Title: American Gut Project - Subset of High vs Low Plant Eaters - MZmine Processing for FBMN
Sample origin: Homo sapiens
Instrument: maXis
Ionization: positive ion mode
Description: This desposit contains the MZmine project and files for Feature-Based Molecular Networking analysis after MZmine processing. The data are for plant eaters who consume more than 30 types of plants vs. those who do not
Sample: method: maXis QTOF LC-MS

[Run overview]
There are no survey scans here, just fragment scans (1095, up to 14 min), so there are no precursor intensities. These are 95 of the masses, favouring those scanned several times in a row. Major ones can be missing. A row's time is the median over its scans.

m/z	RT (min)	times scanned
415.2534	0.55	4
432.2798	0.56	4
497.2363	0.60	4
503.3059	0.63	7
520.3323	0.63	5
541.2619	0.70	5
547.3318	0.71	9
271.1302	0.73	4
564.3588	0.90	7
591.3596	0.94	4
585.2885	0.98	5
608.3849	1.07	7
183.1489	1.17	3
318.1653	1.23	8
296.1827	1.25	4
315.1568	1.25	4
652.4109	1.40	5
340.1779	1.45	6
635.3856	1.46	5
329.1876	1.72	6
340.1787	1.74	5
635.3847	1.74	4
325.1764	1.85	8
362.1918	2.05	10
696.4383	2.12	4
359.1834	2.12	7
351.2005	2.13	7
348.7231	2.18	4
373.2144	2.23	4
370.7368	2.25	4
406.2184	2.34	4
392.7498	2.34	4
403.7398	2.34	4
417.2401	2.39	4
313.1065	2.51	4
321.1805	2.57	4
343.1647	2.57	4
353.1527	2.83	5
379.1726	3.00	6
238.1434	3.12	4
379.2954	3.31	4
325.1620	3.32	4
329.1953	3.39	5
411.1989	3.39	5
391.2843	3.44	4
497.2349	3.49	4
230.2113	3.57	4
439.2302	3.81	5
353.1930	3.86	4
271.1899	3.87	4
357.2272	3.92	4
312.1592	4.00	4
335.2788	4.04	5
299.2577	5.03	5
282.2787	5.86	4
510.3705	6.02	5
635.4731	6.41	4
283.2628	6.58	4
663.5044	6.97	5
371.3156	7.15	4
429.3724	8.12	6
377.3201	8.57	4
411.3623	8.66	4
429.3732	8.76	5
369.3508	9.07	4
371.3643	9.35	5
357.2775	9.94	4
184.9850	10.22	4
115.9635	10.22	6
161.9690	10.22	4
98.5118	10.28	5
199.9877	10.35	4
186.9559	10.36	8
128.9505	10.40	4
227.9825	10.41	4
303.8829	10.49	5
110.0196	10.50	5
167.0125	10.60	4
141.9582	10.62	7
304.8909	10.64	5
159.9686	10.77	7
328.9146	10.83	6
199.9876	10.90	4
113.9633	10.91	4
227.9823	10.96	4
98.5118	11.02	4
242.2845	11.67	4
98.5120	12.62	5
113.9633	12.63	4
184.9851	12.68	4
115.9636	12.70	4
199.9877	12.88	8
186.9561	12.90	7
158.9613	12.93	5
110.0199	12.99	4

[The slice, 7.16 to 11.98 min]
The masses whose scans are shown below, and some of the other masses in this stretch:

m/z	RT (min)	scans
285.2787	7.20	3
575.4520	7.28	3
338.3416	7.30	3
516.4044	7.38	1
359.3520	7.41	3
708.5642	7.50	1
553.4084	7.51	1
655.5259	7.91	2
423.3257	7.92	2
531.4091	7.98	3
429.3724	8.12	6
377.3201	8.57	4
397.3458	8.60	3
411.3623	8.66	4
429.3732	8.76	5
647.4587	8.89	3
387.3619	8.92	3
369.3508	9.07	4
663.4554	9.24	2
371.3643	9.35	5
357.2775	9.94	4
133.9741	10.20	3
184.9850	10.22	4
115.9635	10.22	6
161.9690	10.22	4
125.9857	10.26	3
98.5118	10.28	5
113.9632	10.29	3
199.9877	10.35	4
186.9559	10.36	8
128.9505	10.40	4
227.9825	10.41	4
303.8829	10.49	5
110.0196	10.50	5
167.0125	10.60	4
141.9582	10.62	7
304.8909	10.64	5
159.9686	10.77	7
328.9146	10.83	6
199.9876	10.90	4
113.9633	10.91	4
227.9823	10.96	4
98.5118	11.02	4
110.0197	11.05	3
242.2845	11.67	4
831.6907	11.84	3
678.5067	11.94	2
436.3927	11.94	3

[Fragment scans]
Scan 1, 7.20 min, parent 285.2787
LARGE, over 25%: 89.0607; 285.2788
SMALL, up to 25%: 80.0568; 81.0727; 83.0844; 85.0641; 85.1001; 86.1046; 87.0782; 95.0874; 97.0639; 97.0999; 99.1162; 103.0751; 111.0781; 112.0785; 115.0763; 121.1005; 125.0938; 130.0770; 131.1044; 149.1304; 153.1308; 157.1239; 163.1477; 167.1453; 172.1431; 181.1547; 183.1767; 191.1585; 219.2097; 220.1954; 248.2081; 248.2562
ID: Composition C18H37O2+; not identified further.

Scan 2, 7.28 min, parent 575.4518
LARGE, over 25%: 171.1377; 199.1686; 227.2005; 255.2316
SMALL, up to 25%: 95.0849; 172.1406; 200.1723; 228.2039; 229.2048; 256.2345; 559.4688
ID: Likely CCCCCCCCCCCC(=O)OCCOCCOCCOCCOCCOC(=O)CCCCCCCCC or a close isomer (C32H62O8, [M+H]+). Estimated probability 0.70. Class: Glycerolipids.
Assigned peaks: 171.1377 = C10H19O2+; 199.1686 = C12H23O2+; 227.2005 = C14H27O2+; 255.2316 = C16H31O2+

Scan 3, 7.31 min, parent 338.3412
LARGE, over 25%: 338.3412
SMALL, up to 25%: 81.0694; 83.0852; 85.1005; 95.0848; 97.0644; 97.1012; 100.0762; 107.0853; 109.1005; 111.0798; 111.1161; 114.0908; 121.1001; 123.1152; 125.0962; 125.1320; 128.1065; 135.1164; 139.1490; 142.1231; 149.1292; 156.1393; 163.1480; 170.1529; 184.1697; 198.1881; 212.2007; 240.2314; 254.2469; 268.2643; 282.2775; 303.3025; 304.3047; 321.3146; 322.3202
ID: Tentatively the lipid FA 22:1 amide (C22H43NO, [M+H]+). Estimated probability 0.50.
Assigned peaks: 81.0694 = C6H9+; 83.0852 = C6H11+; 85.1005 = C6H13+; 95.0848 = C7H11+; 97.0644 = C6H9O+; 97.1012 = C7H13+; 100.0762 = C5H10NO+; 107.0853 = C8H11+; 109.1005 = C8H13+; 111.0798 = C7H11O+; 111.1161 = C8H15+; 114.0908 = C6H12NO+; 121.1001 = C9H13+; 125.0962 = C8H13O+; 125.1320 = C9H17+; 128.1065 = C7H14NO+; 135.1164 = C10H15+; 142.1231 = C8H16NO+; 163.1480 = C12H19+; 170.1529 = C10H20NO+; 184.1697 = C11H22NO+; 212.2007 = C13H26NO+; 240.2314 = C15H30NO+ (C7H14 lost); 254.2469 = C16H32NO+ (C6H12 lost); 282.2775 = C18H36NO+ (C4H8 lost); 303.3025 = C22H39+ (H2O + NH3 lost); 321.3146 = C22H41O+ (NH3 lost); 338.3412 = precursor

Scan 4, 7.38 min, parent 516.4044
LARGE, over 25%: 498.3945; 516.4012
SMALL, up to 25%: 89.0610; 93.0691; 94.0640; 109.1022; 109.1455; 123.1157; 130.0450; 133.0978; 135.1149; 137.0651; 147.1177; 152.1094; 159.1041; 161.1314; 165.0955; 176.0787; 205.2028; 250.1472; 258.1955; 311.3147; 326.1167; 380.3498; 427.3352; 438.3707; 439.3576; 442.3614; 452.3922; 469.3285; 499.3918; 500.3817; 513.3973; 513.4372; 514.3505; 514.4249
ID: Composition C32H54NO4+; not identified further.

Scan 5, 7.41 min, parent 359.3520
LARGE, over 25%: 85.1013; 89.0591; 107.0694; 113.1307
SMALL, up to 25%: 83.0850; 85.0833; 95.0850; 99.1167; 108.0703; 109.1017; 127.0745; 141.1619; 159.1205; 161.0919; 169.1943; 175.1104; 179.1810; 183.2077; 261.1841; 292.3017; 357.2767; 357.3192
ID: Likely formula C22H46O3 ([M+H]+, ion C22H47O3+). Estimated probability 0.95.
Ranked candidates for C22H46O3 [M+H]+: 2-(2-octadecoxyethoxy)ethanol, CCCCCCCCCCCCCCCCCCOCCOCCO (42%); 2-[2-(16-methylheptadecoxy)ethoxy]ethanol, CC(C)CCCCCCCCCCCCCCCOCCOCCO (6%); none of these (52%)
Assigned peaks: 83.0850 = C6H11+; 85.1013 = C6H13+; 95.0850 = C7H11+; 99.1167 = C7H15+; 107.0694 = C4H11O3+; 109.1017 = C8H13+; 169.1943 = C12H25+

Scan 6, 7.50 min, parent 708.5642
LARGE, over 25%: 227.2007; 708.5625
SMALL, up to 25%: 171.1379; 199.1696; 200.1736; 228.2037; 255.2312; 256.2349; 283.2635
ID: Likely formula C38H74O10 ([M+NH4]+, ion C38H78NO10+). Estimated probability 0.96.
Ranked candidates for C38H74O10 [M+NH4]+: CCCCCCCCCCCC(=O)OCCOCCOCCOCCOCCOCCOCCOC(=O)CCCCCCCCCCC (48%); none of these (52%)
Assigned peaks: 171.1379 = C10H19O2+; 227.2007 = C14H27O2+; 255.2312 = C16H31O2+; 708.5625 = precursor

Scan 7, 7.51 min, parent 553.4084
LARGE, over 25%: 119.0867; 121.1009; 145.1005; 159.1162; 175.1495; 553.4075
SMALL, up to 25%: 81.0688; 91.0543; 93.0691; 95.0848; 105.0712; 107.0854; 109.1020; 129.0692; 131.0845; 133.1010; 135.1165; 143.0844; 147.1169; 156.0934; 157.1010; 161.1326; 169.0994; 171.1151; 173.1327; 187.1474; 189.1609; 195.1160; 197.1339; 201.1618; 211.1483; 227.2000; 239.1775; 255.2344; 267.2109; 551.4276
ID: Small ions: 159.1162 C12H15+, 157.1010 C12H13+, 147.1169 C11H15+, 145.1005 C11H13+, 143.0844 C11H11+, 135.1165 C10H15+, 133.1010 C10H13+, 131.0845 C10H11+, 129.0692 C10H9+, 121.1009 C9H13+, 107.0854 C8H11+, 95.0848 C7H11+, 93.0691 C7H9+, 91.0543 C7H7+.

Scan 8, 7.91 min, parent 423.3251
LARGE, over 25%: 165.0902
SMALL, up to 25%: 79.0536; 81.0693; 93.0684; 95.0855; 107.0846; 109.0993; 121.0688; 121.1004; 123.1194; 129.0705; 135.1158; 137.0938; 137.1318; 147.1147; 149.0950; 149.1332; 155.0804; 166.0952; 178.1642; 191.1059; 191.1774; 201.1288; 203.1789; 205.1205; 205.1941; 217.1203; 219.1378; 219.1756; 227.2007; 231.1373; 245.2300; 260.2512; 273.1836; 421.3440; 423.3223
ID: Composition C29H43O2+; not identified further. Estimated probability 1.00. Class: Prenol lipids.
Assigned peaks: 81.0693 = C6H9+; 95.0855 = C7H11+; 107.0846 = C8H11+; 121.1004 = C9H13+; 135.1158 = C10H15+; 137.1318 = C10H17+; 149.0950 = C10H13O+; 165.0902 = C10H13O2+; 203.1789 = C15H23+; 219.1378 = C14H19O2+; 227.2007 = C14H27O2+; 231.1373 = C15H19O2+; 423.3223 = precursor

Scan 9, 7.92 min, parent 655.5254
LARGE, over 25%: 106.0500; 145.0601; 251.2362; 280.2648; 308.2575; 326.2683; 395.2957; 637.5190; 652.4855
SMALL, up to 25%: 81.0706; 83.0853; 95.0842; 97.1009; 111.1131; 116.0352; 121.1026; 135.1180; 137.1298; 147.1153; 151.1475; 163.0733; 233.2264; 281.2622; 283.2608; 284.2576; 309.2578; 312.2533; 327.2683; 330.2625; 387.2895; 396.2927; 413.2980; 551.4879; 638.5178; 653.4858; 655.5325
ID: Likely formula C37H70N2O7 ([M+H]+, ion C37H71N2O7+). Estimated probability 0.99.
Ranked candidates for C37H70N2O7 [M+H]+: CC(C)CCCCCCCCCCCC(=O)OC(CCCCCCCCCCCC(C)C)CC(=O)NCC(=O)NC(CO)C(=O)O (45%); NAGlySer 15:0/17:0, CCCCCCCCCCCCCCC(=O)OC(CCCCCCCC)CCCCCCCC(=O)NCC(=O)NC(CO)C(=O)O (7%); none of these (48%)
Assigned peaks: 83.0853 = C6H11+; 95.0842 = C7H11+; 106.0500 = C3H8NO3+; 145.0601 = C5H9N2O3+; 147.1153 = C11H15+; 151.1475 = C11H19+; 233.2264 = C17H29+; 251.2362 = C17H31O+; 284.2576 = C17H34NO2+; 308.2575 = C19H34NO2+; 309.2578 = C23H33+; 312.2533 = C18H34NO3+; 326.2683 = C19H36NO3+; 327.2683 = C23H35O+; 330.2625 = C18H36NO4+

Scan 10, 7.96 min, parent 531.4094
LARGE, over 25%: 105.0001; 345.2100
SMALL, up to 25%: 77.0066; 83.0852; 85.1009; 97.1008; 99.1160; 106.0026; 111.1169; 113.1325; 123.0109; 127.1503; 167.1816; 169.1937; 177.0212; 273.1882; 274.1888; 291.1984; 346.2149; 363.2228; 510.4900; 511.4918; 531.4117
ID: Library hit: C(CC(=O)OCCCCCCCCCCCC)SCCC(=O)OCCCCCCC(O)CCCCC; C30H58O5S; [M+H]+. Chain isomers are possible.
Assigned peaks: 83.0852 = C6H11+; 85.1009 = C6H13+; 97.1008 = C7H13+; 99.1160 = C7H15+; 105.0001 = C3H5O2S+; 111.1169 = C8H15+; 113.1325 = C8H17+; 123.0109 = C3H7O3S+; 169.1937 = C12H25+; 177.0212 = C6H9O4S+; 273.1882 = C15H29O2S+; 291.1984 = C15H31O3S+; 531.4117 = precursor

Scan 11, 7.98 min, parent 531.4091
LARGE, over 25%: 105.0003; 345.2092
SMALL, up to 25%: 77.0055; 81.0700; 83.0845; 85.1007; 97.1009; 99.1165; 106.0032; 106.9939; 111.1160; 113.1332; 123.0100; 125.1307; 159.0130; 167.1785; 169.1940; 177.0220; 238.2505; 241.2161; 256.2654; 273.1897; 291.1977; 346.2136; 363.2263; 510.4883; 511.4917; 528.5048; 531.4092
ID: [M+H]+ of C30H58O5S; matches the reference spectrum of CCCCCCCCCCCCOC(=O)CCSCCC(=O)OCCCCCCC(O)CCCCC. Branching and double-bond position are not determined by this spectrum.
Assigned peaks: 77.0055 = C2H5OS+; 83.0845 = C6H11+; 85.1007 = C6H13+; 97.1009 = C7H13+; 99.1165 = C7H15+; 105.0003 = C3H5O2S+; 111.1160 = C8H15+; 123.0100 = C3H7O3S+; 167.1785 = C12H23+; 169.1940 = C12H25+; 241.2161 = C15H29O2+; 291.1977 = C15H31O3S+; 345.2092 = C18H33O4S+; 531.4092 = precursor

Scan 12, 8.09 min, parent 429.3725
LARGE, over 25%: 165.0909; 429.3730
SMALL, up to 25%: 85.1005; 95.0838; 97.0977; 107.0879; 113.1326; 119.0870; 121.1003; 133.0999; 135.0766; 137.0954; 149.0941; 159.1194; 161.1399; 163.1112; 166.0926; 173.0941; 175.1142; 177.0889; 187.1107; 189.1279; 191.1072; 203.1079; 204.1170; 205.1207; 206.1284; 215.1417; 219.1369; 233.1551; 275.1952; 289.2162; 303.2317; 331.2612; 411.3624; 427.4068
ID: Composition C29H49O2+; not identified further. Estimated probability 0.98.
Ranked candidates for C29H48O2 [M+H]+: Cc1c(C)c2c(c(C)c1O)CCC(C)(C=CCC(C)CCCC(C)CCCC(C)C)O2 (26%); none of these (74%)
Assigned peaks: 85.1005 = C6H13+; 121.1003 = C9H13+; 133.0999 = C10H13+; 137.0954 = C9H13O+; 163.1112 = C11H15O+; 165.0909 = C10H13O2+; 205.1207 = C13H17O2+; 215.1417 = C15H19O+; 219.1369 = C14H19O2+; 289.2162 = C19H29O2+; 303.2317 = C20H31O2+; 331.2612 = C22H35O2+ (C7H14 lost); 429.3730 = precursor

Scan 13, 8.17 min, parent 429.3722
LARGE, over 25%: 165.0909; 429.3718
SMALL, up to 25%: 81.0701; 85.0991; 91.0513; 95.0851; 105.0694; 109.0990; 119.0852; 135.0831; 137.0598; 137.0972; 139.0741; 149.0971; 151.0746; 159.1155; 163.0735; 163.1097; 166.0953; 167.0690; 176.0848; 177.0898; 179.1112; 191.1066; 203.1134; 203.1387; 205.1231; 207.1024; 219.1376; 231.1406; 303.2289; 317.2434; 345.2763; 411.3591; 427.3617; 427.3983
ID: Composition C29H49O2+; not identified further. Estimated probability 0.99.
Assigned peaks: 81.0701 = C6H9+; 95.0851 = C7H11+; 105.0694 = C8H9+; 119.0852 = C9H11+; 137.0598 = C8H9O2+; 139.0741 = C8H11O2+; 151.0746 = C9H11O2+; 159.1155 = C12H15+; 165.0909 = C10H13O2+; 177.0898 = C11H13O2+; 191.1066 = C12H15O2+; 219.1376 = C14H19O2+; 345.2763 = C23H37O2+ (C6H12 lost); 429.3718 = precursor

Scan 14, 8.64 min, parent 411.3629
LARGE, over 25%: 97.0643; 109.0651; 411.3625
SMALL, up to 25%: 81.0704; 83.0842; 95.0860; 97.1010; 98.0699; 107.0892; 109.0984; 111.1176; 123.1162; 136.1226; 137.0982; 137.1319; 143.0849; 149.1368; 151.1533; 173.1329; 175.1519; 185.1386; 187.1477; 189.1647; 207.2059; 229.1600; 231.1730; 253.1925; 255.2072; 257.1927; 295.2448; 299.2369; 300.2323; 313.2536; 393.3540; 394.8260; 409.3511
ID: Likely formula C29H46O ([M+H]+, ion C29H47O+). Estimated probability 0.93. Class: Steroids and steroid derivatives.
Ranked candidates for C29H46O [M+H]+: Stigmasta-4,22-dien-3-one, CCC(C=CC(C)C1CCC2C3CCC4=CC(=O)CCC4(C)C3CCC12C)C(C)C (21%); C=C(CCC(C)C1CCC2C3CCC4=CC(=O)CCC4(C)C3CCC12C)C(C)CC (3%); none of these (76%)
Assigned peaks: 81.0704 = C6H9+; 95.0860 = C7H11+; 97.0643 = C6H9O+; 97.1010 = C7H13+; 109.0651 = C7H9O+; 123.1162 = C9H15+; 137.1319 = C10H17+; 143.0849 = C11H11+; 187.1477 = C14H19+; 231.1730 = C16H23O+; 299.2369 = C21H31O+; 411.3625 = precursor

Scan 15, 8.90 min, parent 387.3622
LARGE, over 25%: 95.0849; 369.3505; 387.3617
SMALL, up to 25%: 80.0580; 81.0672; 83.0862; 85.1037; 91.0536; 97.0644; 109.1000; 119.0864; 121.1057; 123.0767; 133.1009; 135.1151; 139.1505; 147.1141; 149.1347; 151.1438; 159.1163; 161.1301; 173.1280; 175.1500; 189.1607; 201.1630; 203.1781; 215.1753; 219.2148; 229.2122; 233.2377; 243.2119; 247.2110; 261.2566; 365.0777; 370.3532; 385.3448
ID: Composition C27H47O+; not identified further. Estimated probability 1.00.
Ranked candidates for C27H46O [M+H]+: 5alpha-cholest-7-en-3beta-ol, CC(C)CCCC(C)C1CCC2C3=CCC4CC(O)CCC4(C)C3CCC21C (11%); zymostenol, CC(C)CCCC(C)C1CCC2C3=C(CCC21C)C1(C)CCC(O)CC1CC3 (6%); Cholestan-3-One, CC(C)CCCC(C)C1CCC2C3CCC4CC(=O)CCC4(C)C3CCC12C (6%); Doristerol, CC(C)CCCC(C)C1CCC2=C3CCC4CC(O)CCC4(C)C3CCC21C (5%); none of these (72%)
Assigned peaks: 91.0536 = C7H7+; 95.0849 = C7H11+; 97.0644 = C6H9O+; 109.1000 = C8H13+; 133.1009 = C10H13+; 159.1163 = C12H15+; 201.1630 = C15H21+; 203.1781 = C15H23+; 261.2566 = C19H33+; 369.3505 = C27H45+ (H2O lost); 387.3617 = precursor

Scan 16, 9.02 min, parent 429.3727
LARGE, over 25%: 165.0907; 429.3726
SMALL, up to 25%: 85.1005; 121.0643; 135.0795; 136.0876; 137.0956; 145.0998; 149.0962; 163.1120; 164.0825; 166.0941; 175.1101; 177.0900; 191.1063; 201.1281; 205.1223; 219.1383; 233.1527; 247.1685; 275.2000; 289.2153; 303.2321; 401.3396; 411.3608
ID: Composition C29H49O2+; not identified further. Estimated probability 0.96. Class: Prenol lipids.
Assigned peaks: 121.0643 = C8H9O+; 137.0956 = C9H13O+; 149.0962 = C10H13O+; 163.1120 = C11H15O+; 164.0825 = C10H12O2+•; 165.0907 = C10H13O2+; 177.0900 = C11H13O2+; 191.1063 = C12H15O2+; 205.1223 = C13H17O2+; 429.3726 = precursor

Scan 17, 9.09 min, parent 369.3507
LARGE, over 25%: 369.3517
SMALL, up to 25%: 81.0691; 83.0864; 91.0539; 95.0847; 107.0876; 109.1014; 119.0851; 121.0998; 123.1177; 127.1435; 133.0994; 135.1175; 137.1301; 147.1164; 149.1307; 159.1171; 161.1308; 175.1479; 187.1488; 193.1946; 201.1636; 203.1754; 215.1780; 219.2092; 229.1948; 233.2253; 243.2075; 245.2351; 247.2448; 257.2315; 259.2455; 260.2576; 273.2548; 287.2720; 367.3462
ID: Composition C27H45+; not identified further. Estimated probability 1.00.
Assigned peaks: 81.0691 = C6H9+; 91.0539 = C7H7+; 95.0847 = C7H11+; 109.1014 = C8H13+; 119.0851 = C9H11+; 121.0998 = C9H13+; 147.1164 = C11H15+; 159.1171 = C12H15+; 175.1479 = C13H19+; 193.1946 = C14H25+; 201.1636 = C15H21+; 215.1780 = C16H23+; 219.2092 = C16H27+; 229.1948 = C17H25+; 233.2253 = C17H29+; 287.2720 = C21H35+ (C6H10 lost)

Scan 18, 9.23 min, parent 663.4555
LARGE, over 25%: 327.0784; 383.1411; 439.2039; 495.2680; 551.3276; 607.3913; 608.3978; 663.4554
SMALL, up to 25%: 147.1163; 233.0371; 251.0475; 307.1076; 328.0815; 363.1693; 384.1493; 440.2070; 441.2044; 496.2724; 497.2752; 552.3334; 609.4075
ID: Level 2: Tris(2,4-di-tert-butylphenyl)phosphate | C42H63O4P | [M+H]+ | CC(C)(C)c1ccc(OP(=O)(Oc2ccc(C(C)(C)C)cc2C(C)(C)C)Oc2ccc(C(C)(C)C)cc2C(C)(C)C)c(C(C)(C)C)c1.
Assigned peaks: 551.3276 = C34H48O4P+; 607.3913 = C38H56O4P+ (C4H8 lost); 608.3978 = C38H57O4P+•; 663.4554 = precursor

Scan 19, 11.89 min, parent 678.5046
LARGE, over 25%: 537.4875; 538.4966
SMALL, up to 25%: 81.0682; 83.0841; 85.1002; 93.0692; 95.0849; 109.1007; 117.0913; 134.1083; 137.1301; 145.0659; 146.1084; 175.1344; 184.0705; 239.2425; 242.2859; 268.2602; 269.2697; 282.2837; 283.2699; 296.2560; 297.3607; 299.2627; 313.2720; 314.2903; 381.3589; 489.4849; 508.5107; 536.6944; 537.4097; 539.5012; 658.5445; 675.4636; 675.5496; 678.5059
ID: [M+H]+ of PE 31:0, C36H72NO8P (rule-based lipid annotation).
Assigned peaks: 85.1002 = C6H13+; 95.0849 = C7H11+; 313.2720 = C19H37O3+; 537.4875 = C34H65O4+; 678.5059 = precursor

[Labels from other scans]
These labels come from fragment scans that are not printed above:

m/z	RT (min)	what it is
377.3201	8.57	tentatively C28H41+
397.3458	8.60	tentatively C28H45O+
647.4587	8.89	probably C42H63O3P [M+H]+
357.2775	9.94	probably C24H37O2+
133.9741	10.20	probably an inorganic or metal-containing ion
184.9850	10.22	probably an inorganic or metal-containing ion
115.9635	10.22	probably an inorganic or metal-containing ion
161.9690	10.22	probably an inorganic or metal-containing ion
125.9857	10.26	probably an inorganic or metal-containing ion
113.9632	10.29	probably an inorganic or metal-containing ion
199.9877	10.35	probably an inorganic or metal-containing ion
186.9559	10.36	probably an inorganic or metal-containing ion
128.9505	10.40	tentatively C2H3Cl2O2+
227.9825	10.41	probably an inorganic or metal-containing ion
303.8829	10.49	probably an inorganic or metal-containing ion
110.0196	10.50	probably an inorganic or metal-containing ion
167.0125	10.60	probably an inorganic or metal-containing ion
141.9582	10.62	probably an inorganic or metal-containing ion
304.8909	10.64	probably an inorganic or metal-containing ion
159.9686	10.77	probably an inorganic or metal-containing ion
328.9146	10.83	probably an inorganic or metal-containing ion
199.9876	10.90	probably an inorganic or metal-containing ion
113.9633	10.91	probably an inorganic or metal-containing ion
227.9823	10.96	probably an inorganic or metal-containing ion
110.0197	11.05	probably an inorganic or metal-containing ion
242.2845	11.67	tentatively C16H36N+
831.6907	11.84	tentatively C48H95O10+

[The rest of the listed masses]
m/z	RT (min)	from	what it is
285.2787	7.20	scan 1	probably C18H37O2+
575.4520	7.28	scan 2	likely CCCCCCCCCCCC(=O)OCCOCCOCCOCCOCCOC(=O)CCCCCCCCC or an isomer, C32H62O8 [M+H]+, usually a lab contaminant
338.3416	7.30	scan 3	tentatively FA 22:1 amide, C22H43NO [M+H]+, usually a lab contaminant
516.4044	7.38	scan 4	probably C32H54NO4+
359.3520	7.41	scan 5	probably C22H46O3 [M+H]+
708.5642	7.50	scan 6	probably C38H74O10 [M+NH4]+
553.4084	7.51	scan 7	unknown
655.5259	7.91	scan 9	probably C37H70N2O7 [M+H]+
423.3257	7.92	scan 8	C29H43O2+
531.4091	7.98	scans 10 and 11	putatively CCCCCCCCCCCCOC(=O)CCSCCC(=O)OCCCCCCC(O)CCCCC or an isomer, C30H58O5S [M+H]+, usually a lab contaminant
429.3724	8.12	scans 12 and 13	C29H49O2+
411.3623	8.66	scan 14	probably C29H46O [M+H]+
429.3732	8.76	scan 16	C29H49O2+
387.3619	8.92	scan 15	C27H47O+
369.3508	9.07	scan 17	C27H45+
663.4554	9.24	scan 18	putatively Tris(2,4-di-tert-butylphenyl)phosphate, C42H63O4P [M+H]+, usually a lab contaminant
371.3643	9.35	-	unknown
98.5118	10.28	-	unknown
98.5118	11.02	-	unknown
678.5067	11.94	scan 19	PE 31:0, C36H72NO8P [M+H]+
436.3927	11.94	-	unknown